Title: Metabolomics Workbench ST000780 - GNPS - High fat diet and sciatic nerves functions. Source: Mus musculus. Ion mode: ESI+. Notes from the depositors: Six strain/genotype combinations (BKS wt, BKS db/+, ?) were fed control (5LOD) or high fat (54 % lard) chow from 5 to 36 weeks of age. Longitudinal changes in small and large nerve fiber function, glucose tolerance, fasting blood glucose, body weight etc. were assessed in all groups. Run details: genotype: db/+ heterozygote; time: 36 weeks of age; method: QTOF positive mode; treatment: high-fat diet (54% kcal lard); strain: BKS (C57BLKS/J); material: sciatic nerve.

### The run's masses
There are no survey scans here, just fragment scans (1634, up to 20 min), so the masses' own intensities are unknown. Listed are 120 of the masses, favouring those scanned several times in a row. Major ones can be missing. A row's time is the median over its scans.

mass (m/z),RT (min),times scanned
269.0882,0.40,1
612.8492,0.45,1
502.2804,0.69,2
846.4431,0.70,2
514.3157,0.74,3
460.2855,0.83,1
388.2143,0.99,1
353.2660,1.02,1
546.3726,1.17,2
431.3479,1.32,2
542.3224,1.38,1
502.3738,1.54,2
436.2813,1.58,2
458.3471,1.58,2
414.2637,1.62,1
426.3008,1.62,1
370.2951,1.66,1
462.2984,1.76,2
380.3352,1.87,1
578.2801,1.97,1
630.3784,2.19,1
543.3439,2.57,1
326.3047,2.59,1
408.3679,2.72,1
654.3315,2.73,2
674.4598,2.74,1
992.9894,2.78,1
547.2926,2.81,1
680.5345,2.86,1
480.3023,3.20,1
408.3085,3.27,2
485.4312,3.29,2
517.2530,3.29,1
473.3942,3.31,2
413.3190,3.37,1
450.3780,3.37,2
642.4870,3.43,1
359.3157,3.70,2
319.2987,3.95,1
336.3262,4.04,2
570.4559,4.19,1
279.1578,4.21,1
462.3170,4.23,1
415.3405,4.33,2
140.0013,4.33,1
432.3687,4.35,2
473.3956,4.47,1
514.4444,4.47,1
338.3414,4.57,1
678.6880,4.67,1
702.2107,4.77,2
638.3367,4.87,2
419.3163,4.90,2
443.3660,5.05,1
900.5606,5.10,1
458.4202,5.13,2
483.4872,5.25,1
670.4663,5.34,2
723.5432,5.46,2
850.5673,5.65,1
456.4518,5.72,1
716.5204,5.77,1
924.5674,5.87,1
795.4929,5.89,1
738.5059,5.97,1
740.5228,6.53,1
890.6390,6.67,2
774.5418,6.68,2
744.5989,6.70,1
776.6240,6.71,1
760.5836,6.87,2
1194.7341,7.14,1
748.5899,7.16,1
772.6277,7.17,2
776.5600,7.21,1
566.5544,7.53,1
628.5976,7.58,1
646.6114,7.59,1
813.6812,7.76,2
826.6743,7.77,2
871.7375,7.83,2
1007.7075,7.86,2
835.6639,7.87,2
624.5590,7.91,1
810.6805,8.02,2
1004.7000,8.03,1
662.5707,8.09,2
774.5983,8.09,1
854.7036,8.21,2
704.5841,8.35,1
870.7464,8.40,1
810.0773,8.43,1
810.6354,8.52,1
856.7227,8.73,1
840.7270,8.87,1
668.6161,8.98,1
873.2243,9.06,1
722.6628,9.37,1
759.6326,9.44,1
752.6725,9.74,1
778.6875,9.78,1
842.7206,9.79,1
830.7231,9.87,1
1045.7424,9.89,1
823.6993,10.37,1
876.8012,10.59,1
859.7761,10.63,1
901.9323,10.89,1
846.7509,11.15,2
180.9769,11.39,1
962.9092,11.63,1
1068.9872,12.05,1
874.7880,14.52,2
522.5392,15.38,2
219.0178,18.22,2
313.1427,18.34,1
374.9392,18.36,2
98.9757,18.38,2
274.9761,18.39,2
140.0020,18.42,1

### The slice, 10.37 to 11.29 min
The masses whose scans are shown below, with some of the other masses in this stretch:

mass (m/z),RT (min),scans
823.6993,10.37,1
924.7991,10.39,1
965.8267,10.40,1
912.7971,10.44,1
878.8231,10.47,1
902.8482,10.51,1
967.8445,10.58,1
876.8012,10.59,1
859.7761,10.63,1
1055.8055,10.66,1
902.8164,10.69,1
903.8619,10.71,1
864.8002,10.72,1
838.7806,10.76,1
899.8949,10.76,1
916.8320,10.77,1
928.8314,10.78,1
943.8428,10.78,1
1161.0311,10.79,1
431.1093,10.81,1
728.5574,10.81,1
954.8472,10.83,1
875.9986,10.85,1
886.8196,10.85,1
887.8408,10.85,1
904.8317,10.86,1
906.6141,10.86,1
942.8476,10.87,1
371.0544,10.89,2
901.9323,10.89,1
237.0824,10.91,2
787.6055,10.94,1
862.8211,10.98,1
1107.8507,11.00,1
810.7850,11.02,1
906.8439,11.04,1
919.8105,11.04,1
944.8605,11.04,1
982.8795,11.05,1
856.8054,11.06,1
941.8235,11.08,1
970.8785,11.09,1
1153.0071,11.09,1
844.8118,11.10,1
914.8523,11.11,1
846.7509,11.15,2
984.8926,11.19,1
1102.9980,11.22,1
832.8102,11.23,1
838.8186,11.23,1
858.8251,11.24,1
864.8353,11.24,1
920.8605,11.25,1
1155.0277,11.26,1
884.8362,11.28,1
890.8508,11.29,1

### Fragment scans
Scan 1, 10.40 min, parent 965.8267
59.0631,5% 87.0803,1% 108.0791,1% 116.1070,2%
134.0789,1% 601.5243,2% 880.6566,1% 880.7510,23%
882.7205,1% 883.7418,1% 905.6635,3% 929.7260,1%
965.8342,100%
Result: The ion is C61H109N2O6+. This ion alone may not settle the call. (p = 0.97).
Assigned peaks:
- 87.0803 C5H11O+
- 116.1070 C6H14NO+
- 965.8342 precursor

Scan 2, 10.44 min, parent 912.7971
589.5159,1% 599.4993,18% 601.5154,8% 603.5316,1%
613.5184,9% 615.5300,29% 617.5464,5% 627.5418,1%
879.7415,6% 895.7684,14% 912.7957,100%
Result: Ion formula probably C58H104NO6+. What was isolated is the M+2 isotope of that ion.

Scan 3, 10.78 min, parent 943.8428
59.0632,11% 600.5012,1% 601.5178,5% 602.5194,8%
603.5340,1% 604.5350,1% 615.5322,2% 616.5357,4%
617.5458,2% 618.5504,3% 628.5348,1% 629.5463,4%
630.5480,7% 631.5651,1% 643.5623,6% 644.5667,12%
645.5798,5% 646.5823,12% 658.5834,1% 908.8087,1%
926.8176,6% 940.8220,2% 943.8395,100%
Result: Ion formula probably C59H111N2O6+. This ion alone may not settle the call.

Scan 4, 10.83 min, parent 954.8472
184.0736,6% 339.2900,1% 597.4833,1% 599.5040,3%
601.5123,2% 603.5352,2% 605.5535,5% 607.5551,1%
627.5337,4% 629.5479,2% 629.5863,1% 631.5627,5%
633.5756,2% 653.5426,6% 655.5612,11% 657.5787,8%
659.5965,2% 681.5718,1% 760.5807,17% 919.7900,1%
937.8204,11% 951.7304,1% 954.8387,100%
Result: The ion is best explained as C61H112NO6+.
Assigned peaks:
- 339.2900 C21H39O3+
- 599.5040 C39H67O4+
- 603.5352 C39H71O4+
- 627.5337 C41H71O4+
- 629.5479 C41H73O4+
- 629.5863 C42H77O3+
- 653.5426 C42H71NO4+•
- 659.5965 C43H79O4+
- 937.8204 C61H109O6+ loss of NH3
- 954.8387 precursor

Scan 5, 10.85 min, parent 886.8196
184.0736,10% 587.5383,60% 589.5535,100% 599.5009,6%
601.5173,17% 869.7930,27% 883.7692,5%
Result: Ion formula probably C57H108NO5+.
Assigned peaks:
- 587.5383 C39H71O3+
- 589.5535 C39H73O3+
- 601.5173 C39H69O4+
- 869.7930 C57H105O5+ loss of NH3

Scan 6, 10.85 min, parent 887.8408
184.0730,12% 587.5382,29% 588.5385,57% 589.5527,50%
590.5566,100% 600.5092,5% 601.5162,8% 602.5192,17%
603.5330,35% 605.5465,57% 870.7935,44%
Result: Ion formula probably C58H111O5+.

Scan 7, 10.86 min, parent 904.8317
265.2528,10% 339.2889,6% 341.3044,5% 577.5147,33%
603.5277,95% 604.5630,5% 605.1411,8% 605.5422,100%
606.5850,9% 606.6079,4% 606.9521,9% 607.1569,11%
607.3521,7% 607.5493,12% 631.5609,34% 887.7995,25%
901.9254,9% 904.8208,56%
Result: The ion is C57H110NO6+. A better scan would help confirm this.

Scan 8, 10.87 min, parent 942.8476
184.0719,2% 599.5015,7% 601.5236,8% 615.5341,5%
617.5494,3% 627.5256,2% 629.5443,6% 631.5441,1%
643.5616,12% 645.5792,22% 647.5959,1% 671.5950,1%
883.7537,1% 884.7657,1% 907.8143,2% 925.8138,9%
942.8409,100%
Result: The ion is best explained as C60H112NO6+.
Assigned peaks:
- 599.5015 C39H67O4+
- 615.5341 C40H71O4+
- 617.5494 C40H73O4+
- 645.5792 C42H77O4+
- 647.5959 C42H79O4+
- 671.5950 C44H79O4+
- 907.8143 C60H107O5+ loss of H2O + NH3
- 942.8409 precursor

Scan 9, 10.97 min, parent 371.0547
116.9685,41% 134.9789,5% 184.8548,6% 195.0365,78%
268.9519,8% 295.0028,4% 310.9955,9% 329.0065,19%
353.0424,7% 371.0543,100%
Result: Likely metal adduct ion. (p = 0.78)

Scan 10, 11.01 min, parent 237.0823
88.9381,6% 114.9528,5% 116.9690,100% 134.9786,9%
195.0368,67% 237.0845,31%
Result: Likely inorganic or metal-containing ion. (p = 0.93)

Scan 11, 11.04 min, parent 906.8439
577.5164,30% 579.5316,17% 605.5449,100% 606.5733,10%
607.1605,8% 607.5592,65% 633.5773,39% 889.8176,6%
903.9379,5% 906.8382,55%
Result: The ion is C57H110NO6+. What was isolated is the M+2 isotope of that ion.

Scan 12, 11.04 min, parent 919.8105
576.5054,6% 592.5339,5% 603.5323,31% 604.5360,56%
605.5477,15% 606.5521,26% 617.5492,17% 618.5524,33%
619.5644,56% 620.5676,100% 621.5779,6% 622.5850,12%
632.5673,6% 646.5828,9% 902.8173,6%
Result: Ion formula probably C61H107O5+.

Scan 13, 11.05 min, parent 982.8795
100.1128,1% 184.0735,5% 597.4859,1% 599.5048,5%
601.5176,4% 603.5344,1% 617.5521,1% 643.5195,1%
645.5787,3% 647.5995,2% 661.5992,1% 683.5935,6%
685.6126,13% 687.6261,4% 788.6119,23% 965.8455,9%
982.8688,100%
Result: The ion is C63H116NO6+.

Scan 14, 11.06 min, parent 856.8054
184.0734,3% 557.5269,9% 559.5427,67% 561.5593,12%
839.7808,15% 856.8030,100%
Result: Losses from the precursor: NH3 to 839.7808. Formula: undetermined. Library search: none. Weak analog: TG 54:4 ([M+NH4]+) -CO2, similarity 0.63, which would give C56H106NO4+.

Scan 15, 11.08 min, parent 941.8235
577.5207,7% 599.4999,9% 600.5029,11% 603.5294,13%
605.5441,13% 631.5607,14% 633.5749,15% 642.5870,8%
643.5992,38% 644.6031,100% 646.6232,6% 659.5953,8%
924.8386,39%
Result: Ion formula probably C59H109N2O6+. This ion alone may not settle the call.

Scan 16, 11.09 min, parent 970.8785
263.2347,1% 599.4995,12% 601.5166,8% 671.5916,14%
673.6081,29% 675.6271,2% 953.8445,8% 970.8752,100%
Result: The ion is C62H116NO6+. A better scan would help confirm this.

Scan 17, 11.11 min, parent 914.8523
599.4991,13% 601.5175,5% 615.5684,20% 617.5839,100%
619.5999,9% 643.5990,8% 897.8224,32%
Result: Ion formula probably C59H112NO5+. This ion alone may not settle the call.

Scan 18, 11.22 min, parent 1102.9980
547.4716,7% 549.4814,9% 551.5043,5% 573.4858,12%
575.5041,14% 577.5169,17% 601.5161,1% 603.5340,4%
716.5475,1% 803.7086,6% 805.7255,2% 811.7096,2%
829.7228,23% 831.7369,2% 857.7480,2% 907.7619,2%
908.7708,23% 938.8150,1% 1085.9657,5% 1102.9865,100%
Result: Ion formula probably C69H132NO8+.

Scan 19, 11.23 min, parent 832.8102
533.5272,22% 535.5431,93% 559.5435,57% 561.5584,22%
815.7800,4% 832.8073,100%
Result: Ion formula probably C54H106NO4+. This ion alone may not settle the call. (p = 0.53).
Assigned peaks:
- 533.5272 C36H69O2+
- 535.5431 C36H71O2+
- 559.5435 C38H71O2+
- 561.5584 C38H73O2+
- 832.8073 precursor

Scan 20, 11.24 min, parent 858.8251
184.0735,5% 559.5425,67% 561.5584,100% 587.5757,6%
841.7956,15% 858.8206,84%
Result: Formula: undetermined. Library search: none. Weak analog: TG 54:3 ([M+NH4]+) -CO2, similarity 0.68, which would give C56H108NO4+.

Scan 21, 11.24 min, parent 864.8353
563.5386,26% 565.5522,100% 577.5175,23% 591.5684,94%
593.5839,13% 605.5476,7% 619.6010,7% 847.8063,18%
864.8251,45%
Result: Ion formula probably C55H110NO5+. A better scan would help confirm this.

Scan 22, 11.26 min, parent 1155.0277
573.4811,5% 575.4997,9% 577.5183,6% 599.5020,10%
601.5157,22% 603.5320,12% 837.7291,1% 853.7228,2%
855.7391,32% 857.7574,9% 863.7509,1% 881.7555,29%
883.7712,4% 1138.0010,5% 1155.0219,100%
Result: The ion is C73H136NO8+.

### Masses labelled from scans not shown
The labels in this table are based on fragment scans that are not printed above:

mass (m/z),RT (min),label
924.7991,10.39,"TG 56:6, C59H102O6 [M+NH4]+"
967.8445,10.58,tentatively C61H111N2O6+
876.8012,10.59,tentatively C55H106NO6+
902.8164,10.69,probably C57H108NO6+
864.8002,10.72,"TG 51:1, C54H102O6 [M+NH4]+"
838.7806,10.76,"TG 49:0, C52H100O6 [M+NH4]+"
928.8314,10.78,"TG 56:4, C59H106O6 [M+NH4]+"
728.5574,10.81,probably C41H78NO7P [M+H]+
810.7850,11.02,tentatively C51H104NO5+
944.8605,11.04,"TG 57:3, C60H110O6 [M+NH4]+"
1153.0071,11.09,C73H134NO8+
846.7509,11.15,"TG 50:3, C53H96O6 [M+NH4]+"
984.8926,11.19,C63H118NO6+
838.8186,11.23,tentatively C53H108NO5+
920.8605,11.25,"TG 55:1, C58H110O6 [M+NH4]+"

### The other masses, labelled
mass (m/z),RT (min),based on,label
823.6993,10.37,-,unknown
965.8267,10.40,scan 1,probably C61H109N2O6+
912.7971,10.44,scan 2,perhaps an isotope peak of C58H104NO6+
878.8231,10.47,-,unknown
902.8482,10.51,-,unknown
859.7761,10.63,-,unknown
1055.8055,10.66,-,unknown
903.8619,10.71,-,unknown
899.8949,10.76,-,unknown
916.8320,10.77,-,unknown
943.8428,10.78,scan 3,tentatively C59H111N2O6+
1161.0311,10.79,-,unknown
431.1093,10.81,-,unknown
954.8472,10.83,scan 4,C61H112NO6+
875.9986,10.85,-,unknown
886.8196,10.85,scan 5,tentatively C57H108NO5+
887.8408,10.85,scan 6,tentatively C58H111O5+
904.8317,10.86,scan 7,probably C57H110NO6+
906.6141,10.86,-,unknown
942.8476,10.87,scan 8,C60H112NO6+
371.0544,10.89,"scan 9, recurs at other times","probably a metal adduct ion (perhaps background, or a peak's tail)"
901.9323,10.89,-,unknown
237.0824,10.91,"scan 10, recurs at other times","probably an inorganic or metal-containing ion (perhaps background, or a peak's tail)"
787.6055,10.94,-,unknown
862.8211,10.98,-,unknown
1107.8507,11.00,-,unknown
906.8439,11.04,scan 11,perhaps an isotope peak of C57H110NO6+
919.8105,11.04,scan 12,tentatively C61H107O5+
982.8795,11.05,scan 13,probably C63H116NO6+
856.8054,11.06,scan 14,unknown
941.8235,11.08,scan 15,tentatively C59H109N2O6+
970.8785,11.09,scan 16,probably C62H116NO6+
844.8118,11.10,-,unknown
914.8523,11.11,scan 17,tentatively C59H112NO5+
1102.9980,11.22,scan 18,tentatively C69H132NO8+
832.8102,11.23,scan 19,tentatively C54H106NO4+
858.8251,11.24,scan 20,unknown
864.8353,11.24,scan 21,tentatively C55H110NO5+
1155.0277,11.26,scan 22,probably C73H136NO8+
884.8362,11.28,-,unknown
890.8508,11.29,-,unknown